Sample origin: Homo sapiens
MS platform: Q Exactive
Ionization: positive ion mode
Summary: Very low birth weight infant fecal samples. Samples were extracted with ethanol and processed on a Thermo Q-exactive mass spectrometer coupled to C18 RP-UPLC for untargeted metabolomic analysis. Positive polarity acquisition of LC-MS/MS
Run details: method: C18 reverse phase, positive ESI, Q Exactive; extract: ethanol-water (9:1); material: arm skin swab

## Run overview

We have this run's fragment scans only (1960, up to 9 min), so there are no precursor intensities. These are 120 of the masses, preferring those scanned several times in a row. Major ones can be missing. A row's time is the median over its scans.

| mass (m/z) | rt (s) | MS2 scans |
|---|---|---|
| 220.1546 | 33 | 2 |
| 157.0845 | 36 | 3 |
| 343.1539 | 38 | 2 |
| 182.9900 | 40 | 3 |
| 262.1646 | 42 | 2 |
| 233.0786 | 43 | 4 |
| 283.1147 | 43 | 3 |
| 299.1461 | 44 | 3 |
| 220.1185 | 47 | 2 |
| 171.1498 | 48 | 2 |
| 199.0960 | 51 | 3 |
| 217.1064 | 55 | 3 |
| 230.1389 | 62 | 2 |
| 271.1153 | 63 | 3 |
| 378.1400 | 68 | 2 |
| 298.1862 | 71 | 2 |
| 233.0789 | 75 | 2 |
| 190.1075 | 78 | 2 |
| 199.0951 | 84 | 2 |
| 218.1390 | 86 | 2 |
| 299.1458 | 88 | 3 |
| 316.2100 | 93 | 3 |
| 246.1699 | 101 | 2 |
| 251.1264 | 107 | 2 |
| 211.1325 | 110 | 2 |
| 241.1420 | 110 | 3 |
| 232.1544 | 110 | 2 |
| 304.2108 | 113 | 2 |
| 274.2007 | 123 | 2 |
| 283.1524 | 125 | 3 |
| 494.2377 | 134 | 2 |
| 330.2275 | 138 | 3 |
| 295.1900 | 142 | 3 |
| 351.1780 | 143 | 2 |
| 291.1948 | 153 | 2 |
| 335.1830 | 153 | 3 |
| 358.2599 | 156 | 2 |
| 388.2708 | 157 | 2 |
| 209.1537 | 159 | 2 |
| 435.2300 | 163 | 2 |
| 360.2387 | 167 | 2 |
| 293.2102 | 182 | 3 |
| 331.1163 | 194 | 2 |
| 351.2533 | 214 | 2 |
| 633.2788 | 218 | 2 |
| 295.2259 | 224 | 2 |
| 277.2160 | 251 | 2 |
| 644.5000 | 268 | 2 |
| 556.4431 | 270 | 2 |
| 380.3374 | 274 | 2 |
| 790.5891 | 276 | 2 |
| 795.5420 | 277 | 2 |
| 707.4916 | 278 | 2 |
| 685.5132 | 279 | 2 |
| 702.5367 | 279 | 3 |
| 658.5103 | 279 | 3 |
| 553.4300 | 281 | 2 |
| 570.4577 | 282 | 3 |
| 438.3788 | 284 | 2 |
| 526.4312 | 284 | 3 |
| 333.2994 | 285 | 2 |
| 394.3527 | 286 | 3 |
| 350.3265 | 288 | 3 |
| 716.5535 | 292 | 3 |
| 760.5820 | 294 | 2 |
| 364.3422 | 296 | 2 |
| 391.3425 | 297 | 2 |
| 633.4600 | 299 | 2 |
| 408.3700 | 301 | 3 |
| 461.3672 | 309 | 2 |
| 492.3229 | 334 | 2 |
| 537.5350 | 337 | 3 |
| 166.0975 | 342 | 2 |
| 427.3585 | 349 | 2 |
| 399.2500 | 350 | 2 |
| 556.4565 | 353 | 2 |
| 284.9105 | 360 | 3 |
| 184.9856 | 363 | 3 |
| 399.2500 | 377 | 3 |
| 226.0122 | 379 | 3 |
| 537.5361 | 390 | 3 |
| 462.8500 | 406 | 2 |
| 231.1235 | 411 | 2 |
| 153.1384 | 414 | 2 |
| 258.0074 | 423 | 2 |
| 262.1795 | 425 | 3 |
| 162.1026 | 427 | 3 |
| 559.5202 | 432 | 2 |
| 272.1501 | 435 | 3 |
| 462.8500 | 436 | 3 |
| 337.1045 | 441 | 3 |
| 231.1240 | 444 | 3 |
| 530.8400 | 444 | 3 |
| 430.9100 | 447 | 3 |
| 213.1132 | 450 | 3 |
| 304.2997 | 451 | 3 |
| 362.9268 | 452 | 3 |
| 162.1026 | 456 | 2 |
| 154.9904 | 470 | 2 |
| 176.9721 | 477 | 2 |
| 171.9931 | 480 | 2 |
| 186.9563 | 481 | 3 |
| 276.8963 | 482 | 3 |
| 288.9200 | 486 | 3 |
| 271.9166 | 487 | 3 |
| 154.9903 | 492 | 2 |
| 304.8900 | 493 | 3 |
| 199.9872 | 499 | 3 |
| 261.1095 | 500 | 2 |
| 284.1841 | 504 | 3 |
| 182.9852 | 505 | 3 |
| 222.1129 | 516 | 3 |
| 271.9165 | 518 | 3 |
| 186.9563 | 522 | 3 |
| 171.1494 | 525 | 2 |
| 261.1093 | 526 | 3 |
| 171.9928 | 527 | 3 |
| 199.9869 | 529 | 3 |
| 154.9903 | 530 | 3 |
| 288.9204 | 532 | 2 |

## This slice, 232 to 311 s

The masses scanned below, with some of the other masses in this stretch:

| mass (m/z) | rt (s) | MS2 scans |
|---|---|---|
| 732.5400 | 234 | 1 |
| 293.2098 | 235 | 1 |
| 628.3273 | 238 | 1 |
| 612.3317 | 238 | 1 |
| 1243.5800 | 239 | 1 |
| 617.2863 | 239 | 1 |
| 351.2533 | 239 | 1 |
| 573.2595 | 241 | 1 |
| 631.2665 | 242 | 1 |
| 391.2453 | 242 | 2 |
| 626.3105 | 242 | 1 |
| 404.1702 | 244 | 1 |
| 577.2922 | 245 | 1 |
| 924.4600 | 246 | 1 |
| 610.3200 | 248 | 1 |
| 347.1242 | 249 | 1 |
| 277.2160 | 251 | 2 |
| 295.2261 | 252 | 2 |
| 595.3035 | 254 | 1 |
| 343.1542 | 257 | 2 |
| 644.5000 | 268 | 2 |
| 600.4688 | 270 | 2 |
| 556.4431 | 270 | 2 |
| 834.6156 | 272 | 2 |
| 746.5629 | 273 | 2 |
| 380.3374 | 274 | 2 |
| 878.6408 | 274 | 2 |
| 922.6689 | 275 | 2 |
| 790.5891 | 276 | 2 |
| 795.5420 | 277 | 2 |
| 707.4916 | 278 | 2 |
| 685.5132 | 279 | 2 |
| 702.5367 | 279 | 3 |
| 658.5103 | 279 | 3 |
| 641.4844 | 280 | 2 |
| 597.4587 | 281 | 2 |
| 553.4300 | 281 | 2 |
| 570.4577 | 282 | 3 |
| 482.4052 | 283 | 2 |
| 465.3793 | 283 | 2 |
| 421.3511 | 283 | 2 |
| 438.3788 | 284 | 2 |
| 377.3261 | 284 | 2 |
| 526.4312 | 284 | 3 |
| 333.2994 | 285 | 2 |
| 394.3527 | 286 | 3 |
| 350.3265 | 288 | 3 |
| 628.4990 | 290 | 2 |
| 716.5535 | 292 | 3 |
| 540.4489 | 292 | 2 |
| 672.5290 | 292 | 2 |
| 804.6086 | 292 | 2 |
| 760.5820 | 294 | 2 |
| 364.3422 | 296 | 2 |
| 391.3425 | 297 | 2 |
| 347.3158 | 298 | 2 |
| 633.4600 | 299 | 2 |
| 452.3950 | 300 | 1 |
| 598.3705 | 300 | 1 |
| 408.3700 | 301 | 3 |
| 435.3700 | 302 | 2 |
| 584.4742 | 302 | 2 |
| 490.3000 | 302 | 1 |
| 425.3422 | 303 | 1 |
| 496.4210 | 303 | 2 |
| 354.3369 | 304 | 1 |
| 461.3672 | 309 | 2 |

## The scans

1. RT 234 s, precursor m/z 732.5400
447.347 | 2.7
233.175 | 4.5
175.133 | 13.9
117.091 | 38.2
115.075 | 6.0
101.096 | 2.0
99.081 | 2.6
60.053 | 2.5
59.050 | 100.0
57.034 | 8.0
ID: [M+NH4]+ of C36H74O13: PPG (12), CC(O)COC(C)COC(C)COC(C)COC(C)COC(C)COC(C)COC(C)COC(C)COC(C)COC(C)COC(C)CO. Confidence 0.95. Likely class: Organooxygen compounds.
Chance of each structure for C36H74O13 [M+NH4]+: 95% PPG (12), CC(O)COC(C)COC(C)COC(C)COC(C)COC(C)COC(C)COC(C)COC(C)COC(C)COC(C)COC(C)CO; 5% not listed

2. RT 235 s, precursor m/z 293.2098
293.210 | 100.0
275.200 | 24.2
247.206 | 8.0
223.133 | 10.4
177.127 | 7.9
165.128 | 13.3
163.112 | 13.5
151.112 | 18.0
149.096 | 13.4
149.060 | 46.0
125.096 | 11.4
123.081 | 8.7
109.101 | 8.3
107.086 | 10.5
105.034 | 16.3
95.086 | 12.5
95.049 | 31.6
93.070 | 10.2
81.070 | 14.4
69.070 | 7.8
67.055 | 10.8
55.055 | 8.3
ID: Ion formula C18H29O3+; adduct and structure open. Confidence 1.00.

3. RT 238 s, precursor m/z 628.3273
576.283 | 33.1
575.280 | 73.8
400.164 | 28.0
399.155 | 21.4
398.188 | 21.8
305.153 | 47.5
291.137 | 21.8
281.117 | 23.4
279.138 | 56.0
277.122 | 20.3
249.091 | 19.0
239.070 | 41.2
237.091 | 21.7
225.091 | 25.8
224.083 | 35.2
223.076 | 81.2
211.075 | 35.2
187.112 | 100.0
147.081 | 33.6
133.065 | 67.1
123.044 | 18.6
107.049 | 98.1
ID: Assigned ions: 575.280 C38H39O5+, 279.138 C19H19O2+, 223.076 C15H11O2+, 187.112 C13H15O+, 133.065 C9H9O+, 107.049 C7H7O+. C38H46NO7+; most likely C38H42O7 as [M+NH4]+. No structure assigned. Confidence 0.95.
Chance of each structure for C38H42O7 [M+NH4]+: 11% Oc1ccc(C=CC(C(O)CCCc2ccc(O)cc2)C2C(O)CC(CCc3ccc(O)cc3)OC2c2ccc(O)cc2)cc1; 89% not listed

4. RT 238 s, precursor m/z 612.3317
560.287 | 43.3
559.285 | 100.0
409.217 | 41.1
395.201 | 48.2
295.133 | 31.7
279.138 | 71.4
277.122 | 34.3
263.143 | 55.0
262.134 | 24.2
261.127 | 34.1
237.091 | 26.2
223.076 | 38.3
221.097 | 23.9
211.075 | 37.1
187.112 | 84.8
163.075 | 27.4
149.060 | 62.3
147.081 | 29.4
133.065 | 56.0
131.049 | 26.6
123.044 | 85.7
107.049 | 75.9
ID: C38H46NO6+; most likely C38H42O6 as [M+NH4]+. No structure assigned. Confidence 0.96.

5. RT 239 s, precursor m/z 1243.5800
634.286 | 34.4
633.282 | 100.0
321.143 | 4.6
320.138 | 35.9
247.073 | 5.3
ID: Comes out with scan 3, and together they fit one molecule, C38H42O7, as [M+NH4]+ there and [2M+Na]+ here. So this ion is probably C76H84NaO14+.

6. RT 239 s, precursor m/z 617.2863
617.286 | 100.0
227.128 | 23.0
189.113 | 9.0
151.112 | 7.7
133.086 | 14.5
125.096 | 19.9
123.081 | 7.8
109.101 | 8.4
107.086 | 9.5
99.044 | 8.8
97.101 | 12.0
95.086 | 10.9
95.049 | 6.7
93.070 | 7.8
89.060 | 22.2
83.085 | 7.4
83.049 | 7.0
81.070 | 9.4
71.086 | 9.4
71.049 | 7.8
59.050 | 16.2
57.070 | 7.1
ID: Appears at about the same time as scan 4, and the two masses fit one molecule, C38H42O6, as [M+NH4]+ there and [M+Na]+ here. That would make the ion C38H42NaO6+.

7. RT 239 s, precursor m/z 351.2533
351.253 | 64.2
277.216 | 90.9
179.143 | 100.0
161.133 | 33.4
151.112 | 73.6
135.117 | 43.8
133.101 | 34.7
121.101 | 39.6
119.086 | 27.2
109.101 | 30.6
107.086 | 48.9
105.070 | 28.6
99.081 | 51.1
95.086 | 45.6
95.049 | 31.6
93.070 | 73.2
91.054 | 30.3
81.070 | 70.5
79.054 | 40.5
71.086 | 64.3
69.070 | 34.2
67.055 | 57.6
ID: Ion formula C21H35O4+; adduct and structure open. Confidence 1.00.

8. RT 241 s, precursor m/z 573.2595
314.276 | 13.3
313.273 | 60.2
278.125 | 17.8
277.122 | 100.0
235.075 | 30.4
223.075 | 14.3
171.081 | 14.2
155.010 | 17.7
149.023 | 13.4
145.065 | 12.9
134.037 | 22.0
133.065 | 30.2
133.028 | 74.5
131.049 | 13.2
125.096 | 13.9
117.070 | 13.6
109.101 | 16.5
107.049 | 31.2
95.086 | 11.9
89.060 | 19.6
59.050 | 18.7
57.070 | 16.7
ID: Small ions: 117.070 C9H9+, 109.101 C8H13+, 89.060 C4H9O2+, 59.050 C3H7O+, 57.070 C4H9+. Commonly read as 89.060 (polyethylene glycol unit), though other structures fit.

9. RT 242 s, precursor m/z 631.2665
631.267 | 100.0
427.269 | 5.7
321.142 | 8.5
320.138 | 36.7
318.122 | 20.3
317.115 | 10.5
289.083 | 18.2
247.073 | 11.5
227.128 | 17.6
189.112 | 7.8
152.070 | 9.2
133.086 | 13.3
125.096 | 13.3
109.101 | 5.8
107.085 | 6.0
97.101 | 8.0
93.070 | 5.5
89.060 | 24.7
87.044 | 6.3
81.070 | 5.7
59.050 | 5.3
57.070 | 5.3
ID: Small ions: 109.101 C8H13+, 107.085 C8H11+, 97.101 C7H13+, 89.060 C4H9O2+, 87.044 C4H7O2+. Commonly read as 89.060 (polyethylene glycol unit), though other structures fit.

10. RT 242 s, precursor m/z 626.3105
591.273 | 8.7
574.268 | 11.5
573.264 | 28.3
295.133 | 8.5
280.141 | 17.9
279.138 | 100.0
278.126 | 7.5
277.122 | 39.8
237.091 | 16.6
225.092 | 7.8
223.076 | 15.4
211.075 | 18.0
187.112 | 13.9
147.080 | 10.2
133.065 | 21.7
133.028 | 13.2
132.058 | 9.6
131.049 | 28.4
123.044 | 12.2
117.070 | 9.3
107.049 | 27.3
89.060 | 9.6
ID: Ranked ion formulas (unconfirmed): C31H49NO10P+, score 0.21; C38H44NO7+, score 0.12. Small ions: 117.070 C9H9+, 89.060 C4H9O2+.

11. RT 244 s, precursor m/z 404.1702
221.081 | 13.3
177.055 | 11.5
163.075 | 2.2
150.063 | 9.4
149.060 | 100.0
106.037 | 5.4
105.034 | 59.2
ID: Fragments: 221.081 C12H13O4+, 177.055 C10H9O3+, 149.060 C9H9O2+, 105.034 C7H5O+. C21H26NO7+; most likely C21H22O7 as [M+NH4]+. No structure assigned. Confidence 0.96.
Chance of each structure for C21H22O7 [M+NH4]+: 44% O=C(OCCOCCOCCOC(=O)c1ccccc1)C(=O)c1ccccc1; 8% CC(OC(=O)c1ccccc1)C(=O)OCCOCCOC(=O)c1ccccc1 (in silico); 48% not listed

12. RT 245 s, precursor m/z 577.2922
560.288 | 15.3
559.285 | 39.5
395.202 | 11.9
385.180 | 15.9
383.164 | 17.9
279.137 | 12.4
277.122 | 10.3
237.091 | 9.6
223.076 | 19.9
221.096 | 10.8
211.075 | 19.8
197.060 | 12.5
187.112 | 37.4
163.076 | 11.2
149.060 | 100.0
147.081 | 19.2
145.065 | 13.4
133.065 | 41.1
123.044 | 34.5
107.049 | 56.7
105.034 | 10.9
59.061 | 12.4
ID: Ranked ion formulas (unconfirmed): C38H41O5+, score 0.42; C33H41N2O7+, score 0.18; C36H42NaO5+, score 0.09. Small ions: 59.061 C2H7N2+.

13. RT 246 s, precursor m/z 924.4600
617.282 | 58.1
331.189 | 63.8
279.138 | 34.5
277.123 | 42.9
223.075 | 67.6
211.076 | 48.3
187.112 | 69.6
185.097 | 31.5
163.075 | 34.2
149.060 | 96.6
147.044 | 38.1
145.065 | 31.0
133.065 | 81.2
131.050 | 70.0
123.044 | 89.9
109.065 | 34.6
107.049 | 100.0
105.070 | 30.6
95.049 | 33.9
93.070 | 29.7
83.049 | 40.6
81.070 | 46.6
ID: Small ions: 105.070 C8H9+, 93.070 C7H9+, 81.070 C6H9+.

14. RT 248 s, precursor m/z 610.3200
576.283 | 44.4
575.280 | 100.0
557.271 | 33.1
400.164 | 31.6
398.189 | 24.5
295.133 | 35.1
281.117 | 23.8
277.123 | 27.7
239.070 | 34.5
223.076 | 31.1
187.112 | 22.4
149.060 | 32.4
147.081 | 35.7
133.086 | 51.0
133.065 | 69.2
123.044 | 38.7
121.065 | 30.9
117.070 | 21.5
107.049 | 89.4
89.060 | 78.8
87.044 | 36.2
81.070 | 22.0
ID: Small ions: 117.070 C9H9+, 89.060 C4H9O2+, 87.044 C4H7O2+, 81.070 C6H9+. Commonly read as 89.060 (polyethylene glycol unit), though other structures fit.

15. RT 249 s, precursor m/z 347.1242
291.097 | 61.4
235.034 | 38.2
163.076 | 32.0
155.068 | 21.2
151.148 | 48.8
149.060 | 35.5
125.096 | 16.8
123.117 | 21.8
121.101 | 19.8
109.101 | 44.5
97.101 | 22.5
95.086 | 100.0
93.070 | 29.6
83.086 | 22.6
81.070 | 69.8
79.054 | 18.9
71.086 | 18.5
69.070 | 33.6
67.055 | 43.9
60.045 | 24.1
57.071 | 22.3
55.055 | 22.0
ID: Ranked ion formulas (unconfirmed): C17H19N2O6+, score 0.44. Small ions: 151.148 C11H19+, 109.101 C8H13+, 95.086 C7H11+, 81.070 C6H9+, 67.055 C5H7+.

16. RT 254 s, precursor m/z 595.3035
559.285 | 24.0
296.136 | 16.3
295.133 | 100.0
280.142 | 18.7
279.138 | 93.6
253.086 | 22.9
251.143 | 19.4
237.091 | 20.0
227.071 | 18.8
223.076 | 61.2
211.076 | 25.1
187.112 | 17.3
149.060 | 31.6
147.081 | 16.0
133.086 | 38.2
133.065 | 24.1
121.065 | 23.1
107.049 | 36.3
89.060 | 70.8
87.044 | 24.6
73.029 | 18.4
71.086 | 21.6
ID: Ranked ion formulas (unconfirmed): C31H48O9P+, score 0.53. Top candidate: [M+H]+ of C31H47O9P. If C31H48O9P+: fragment formulas: 279.138 C19H19O2+, 223.076 C15H11O2+. Neutral losses: 2 H2O to 559.285.

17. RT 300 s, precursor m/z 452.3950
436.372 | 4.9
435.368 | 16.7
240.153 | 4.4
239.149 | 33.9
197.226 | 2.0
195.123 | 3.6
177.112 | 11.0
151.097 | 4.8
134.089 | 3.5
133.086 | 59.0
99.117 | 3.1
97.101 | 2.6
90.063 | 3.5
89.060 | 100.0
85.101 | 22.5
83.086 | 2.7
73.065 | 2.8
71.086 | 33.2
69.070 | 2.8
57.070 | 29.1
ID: [M+NH4]+ of C24H50O6; a weak lead is CCCCCCCCCCCCCCOCCOCCOCCOCCOCCO or something close to it. Confidence 0.55. Likely class: Organooxygen compounds.

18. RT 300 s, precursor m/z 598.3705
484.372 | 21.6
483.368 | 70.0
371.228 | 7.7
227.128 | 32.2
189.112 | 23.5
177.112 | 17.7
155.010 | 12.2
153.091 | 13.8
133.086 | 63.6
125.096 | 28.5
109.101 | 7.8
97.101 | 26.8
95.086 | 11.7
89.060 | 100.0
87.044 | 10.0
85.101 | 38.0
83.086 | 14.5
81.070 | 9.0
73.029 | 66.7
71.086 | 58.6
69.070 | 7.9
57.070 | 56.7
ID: Ion formula C28H57NO10P+; adduct and structure open. Confidence 0.99. Likely class: Glycerophospholipids.

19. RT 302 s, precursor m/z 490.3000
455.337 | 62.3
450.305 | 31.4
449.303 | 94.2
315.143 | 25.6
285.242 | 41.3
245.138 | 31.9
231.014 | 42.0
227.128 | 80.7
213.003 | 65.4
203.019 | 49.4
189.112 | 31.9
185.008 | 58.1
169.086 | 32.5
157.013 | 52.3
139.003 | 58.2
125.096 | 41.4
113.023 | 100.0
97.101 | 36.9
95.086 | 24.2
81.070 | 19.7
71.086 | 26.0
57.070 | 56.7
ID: Assigned ions: 227.128 C12H19O4+, 213.003 C8H5O7+, 113.023 C5H5O3+. C24H44NO9+; most likely C24H40O9 as [M+NH4]+. No structure assigned. Confidence 0.97. Likely class: Carboxylic acids and derivatives.

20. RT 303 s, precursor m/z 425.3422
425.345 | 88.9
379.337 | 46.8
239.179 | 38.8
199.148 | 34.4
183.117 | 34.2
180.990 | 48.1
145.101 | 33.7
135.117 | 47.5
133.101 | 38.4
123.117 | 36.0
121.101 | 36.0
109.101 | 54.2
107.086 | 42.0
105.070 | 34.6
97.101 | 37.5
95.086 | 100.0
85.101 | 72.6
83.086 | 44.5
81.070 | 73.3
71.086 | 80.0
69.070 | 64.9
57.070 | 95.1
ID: Ion formula C29H45O2+; adduct and structure open. This scan alone may not settle the call. Confidence 0.92.

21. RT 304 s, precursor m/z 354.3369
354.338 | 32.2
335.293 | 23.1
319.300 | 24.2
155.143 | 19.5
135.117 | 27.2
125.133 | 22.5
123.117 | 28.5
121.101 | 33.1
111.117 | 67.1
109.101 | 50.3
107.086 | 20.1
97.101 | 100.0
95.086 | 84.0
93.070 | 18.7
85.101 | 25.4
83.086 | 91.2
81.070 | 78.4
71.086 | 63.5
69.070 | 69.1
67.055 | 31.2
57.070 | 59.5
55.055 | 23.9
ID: Fragments: 111.117 C8H15+, 97.101 C7H13+, 95.086 C7H11+, 83.086 C6H11+, 81.070 C6H9+, 69.070 C5H9+. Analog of FA 22:1 amide; mass difference +15.9949, +O. Likely C22H43NO2, observed as [M+H]+. Probably an extra oxygen (hydroxylated or oxidized form); the site is not known. Treat the relationship as a lead only.

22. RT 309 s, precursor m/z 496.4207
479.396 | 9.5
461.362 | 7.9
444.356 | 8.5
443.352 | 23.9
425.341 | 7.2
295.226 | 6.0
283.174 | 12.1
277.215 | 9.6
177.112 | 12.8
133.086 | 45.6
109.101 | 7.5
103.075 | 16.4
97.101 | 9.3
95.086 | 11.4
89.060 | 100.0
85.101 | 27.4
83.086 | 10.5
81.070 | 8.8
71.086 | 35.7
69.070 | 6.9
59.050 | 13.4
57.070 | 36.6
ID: [M+NH4]+ of C26H54O7; a weak lead is 3,6,9,12,15,18-Hexaoxadotriacontan-1-ol, CCCCCCCCCCCCCCOCCOCCOCCOCCOCCOCCO or something close to it. Confidence 0.63. Likely class: Organooxygen compounds.

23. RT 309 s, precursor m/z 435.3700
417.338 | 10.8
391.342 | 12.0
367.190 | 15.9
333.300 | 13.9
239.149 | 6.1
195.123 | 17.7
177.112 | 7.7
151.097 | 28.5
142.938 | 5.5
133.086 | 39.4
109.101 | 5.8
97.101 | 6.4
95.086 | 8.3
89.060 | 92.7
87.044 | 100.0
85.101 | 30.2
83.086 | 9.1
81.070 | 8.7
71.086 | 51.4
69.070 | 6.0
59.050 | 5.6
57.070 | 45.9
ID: Comes out with scan 17, and together they fit one molecule, C24H50O6, as [M+NH4]+ there and [M+H]+ here. That would make the ion C24H51O6+.
Chance of each structure for C24H50O6 [M+H]+: 43% CCCCCCCCCCCCCCOCCOCCOCCOCCOCCO; 57% not listed

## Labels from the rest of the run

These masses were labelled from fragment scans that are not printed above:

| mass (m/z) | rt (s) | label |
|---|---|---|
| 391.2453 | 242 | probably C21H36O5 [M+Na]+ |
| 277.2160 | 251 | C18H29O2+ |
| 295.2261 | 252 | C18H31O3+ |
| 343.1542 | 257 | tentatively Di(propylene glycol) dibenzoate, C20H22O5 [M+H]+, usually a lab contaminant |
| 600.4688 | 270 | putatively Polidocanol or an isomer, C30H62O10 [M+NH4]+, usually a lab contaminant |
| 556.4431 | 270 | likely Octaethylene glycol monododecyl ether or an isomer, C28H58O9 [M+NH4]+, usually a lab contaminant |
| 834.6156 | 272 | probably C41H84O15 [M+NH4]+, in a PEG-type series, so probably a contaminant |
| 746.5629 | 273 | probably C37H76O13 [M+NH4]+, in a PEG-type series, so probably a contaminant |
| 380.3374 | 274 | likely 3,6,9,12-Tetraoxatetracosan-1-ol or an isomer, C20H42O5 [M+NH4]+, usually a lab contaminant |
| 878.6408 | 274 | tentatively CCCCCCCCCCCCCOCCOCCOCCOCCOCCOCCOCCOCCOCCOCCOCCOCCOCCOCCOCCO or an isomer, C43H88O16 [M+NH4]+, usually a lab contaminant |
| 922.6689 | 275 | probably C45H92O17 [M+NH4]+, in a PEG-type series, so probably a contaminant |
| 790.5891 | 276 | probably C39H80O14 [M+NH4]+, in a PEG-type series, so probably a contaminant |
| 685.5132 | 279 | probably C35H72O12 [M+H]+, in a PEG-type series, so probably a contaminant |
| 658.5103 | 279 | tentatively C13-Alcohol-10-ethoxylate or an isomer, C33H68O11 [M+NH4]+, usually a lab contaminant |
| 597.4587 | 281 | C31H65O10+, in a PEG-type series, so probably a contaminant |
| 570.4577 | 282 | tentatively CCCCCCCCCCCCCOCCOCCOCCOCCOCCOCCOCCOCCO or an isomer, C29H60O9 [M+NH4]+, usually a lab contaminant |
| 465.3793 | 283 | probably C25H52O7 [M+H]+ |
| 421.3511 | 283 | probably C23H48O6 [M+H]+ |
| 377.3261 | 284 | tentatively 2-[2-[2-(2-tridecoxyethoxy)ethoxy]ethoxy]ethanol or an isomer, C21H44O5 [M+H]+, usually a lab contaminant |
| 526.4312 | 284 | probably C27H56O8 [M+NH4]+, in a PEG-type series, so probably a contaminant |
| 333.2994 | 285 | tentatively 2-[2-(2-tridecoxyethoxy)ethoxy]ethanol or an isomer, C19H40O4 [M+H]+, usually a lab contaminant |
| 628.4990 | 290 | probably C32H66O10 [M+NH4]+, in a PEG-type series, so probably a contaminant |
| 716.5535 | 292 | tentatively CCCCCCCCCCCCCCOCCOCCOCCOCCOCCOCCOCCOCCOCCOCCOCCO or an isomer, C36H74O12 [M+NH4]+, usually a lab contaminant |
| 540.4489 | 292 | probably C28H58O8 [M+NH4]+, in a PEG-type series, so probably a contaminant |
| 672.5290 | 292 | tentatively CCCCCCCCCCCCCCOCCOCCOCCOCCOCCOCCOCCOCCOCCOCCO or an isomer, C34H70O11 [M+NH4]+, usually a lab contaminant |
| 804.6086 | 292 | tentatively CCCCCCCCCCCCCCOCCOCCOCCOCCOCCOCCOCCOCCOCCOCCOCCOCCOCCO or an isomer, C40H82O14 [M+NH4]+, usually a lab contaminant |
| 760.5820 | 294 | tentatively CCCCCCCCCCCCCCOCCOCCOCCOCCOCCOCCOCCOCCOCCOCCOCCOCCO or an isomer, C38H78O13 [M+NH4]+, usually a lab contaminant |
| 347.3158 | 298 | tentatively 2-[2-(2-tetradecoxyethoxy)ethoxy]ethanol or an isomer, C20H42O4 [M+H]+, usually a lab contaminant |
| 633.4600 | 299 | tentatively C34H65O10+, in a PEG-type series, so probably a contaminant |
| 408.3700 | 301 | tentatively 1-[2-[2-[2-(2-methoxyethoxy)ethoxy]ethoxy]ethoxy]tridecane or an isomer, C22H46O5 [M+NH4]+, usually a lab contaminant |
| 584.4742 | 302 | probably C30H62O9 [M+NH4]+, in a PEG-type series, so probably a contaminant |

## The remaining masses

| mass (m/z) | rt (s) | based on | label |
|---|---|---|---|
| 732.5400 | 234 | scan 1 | PPG (12), C36H74O13 [M+NH4]+, usually a lab contaminant |
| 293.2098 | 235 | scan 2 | C18H29O3+ |
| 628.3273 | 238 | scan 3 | probably C38H42O7 [M+NH4]+ |
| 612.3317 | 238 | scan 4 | probably C38H42O6 [M+NH4]+ |
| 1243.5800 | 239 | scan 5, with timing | probably [2M+Na]+ of the molecule that gives 628.3273 (C38H42O7) |
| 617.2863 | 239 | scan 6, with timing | probably [M+Na]+ of the molecule that gives 612.3317 (C38H42O6) |
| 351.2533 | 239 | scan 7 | C21H35O4+ |
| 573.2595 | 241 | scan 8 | unassigned |
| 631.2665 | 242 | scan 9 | unassigned |
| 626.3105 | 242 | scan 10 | unassigned |
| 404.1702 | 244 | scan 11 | probably C21H22O7 [M+NH4]+ |
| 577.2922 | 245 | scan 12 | unassigned |
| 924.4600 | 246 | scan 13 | unassigned |
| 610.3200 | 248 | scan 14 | unassigned |
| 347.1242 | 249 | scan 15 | unassigned |
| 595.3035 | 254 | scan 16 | unassigned |
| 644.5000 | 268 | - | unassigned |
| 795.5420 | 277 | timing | probably [M+Na]+ of the molecule that gives 790.5891 (C39H80O14), in a PEG-type series, so probably a contaminant |
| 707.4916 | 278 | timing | probably [M+Na]+ of the molecule that gives 685.5132 (C35H72O12), in a PEG-type series, so probably a contaminant |
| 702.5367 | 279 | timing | probably [M+NH4]+ of the molecule that gives 685.5132 (C35H72O12), in a PEG-type series, so probably a contaminant |
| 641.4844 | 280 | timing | probably [M+H]+ of the molecule that gives 658.5103 (tentatively C13-Alcohol-10-ethoxylate or an isomer), usually a lab contaminant |
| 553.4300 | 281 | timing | probably [M+H]+ of the molecule that gives 570.4577 (tentatively CCCCCCCCCCCCCOCCOCCOCCOCCOCCOCCOCCOCCO or an isomer), usually a lab contaminant |
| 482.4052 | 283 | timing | probably [M+NH4]+ of the molecule that gives 465.3793 (C25H52O7) |
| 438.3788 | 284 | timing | probably [M+NH4]+ of the molecule that gives 421.3511 (C23H48O6) |
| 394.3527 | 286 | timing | probably [M+NH4]+ of the molecule that gives 377.3261 (C21H44O5), usually a lab contaminant |
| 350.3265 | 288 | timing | probably [M+NH4]+ of the molecule that gives 333.2994 (tentatively 2-[2-(2-tridecoxyethoxy)ethoxy]ethanol or an isomer), usually a lab contaminant |
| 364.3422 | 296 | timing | probably [M+NH4]+ of the molecule that gives 347.3158 (tentatively 2-[2-(2-tetradecoxyethoxy)ethoxy]ethanol or an isomer), usually a lab contaminant |
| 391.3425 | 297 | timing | probably [M+H]+ of the molecule that gives 408.3700 (C22H46O5), usually a lab contaminant |
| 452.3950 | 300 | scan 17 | tentatively CCCCCCCCCCCCCCOCCOCCOCCOCCOCCO or an isomer, C24H50O6 [M+NH4]+, usually a lab contaminant |
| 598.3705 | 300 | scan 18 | C28H57NO10P+ |
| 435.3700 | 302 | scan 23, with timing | probably [M+H]+ of the molecule that gives 452.3950 (tentatively CCCCCCCCCCCCCCOCCOCCOCCOCCOCCO or an isomer), usually a lab contaminant |
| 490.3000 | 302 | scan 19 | probably C24H40O9 [M+NH4]+ |
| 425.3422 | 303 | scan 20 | probably C29H45O2+ |
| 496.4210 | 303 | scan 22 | tentatively 3,6,9,12,15,18-Hexaoxadotriacontan-1-ol or an isomer, C26H54O7 [M+NH4]+, usually a lab contaminant |
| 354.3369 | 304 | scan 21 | probably C22H43NO2 [M+H]+ |
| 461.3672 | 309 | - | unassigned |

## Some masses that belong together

- At 238 s, 2 masses probably come from one molecule, C38H42O7: 628.3273 [M+NH4]+ and 1243.5800 [2M+Na]+.
- At 238 s, 2 masses probably come from one molecule, C38H42O6: 612.3317 [M+NH4]+ and 617.2863 [M+Na]+.
- At 276 s, 2 masses probably come from one molecule, C39H80O14, in a PEG-type series, so probably a contaminant: 790.5891 [M+NH4]+ and 795.5420 [M+Na]+.
- At 279 s, 3 masses probably come from one molecule, C35H72O12, in a PEG-type series, so probably a contaminant: 685.5132 [M+H]+, 707.4916 [M+Na]+ and 702.5367 [M+NH4]+.
- At 279 s, 2 masses probably come from one molecule, tentatively C13-Alcohol-10-ethoxylate or an isomer (C33H68O11), usually a lab contaminant: 658.5103 [M+NH4]+ and 641.4844 [M+H]+.
- At 282 s, 2 masses probably come from one molecule, tentatively CCCCCCCCCCCCCOCCOCCOCCOCCOCCOCCOCCOCCO or an isomer (C29H60O9), usually a lab contaminant: 570.4577 [M+NH4]+ and 553.4300 [M+H]+.
- At 283 s, 2 masses probably come from one molecule, C25H52O7: 465.3793 [M+H]+ and 482.4052 [M+NH4]+.
- At 283 s, 2 masses probably come from one molecule, C23H48O6: 421.3511 [M+H]+ and 438.3788 [M+NH4]+.
- At 284 s, 2 masses probably come from one molecule, tentatively 2-[2-[2-(2-tridecoxyethoxy)ethoxy]ethoxy]ethanol or an isomer (C21H44O5), usually a lab contaminant: 377.3261 [M+H]+ and 394.3527 [M+NH4]+.
- At 285 s, 2 masses probably come from one molecule, tentatively 2-[2-(2-tridecoxyethoxy)ethoxy]ethanol or an isomer (C19H40O4), usually a lab contaminant: 333.2994 [M+H]+ and 350.3265 [M+NH4]+.
- At 298 s, 2 masses probably come from one molecule, tentatively 2-[2-(2-tetradecoxyethoxy)ethoxy]ethanol or an isomer (C20H42O4), usually a lab contaminant: 347.3158 [M+H]+ and 364.3422 [M+NH4]+.
- At 300 s, 2 masses probably come from one molecule, tentatively CCCCCCCCCCCCCCOCCOCCOCCOCCOCCO or an isomer (C24H50O6), usually a lab contaminant: 452.3950 [M+NH4]+ and 435.3700 [M+H]+.
- At 301 s, 2 masses probably come from one molecule, tentatively 1-[2-[2-[2-(2-methoxyethoxy)ethoxy]ethoxy]ethoxy]tridecane or an isomer (C22H46O5), usually a lab contaminant: 408.3700 [M+NH4]+ and 391.3425 [M+H]+.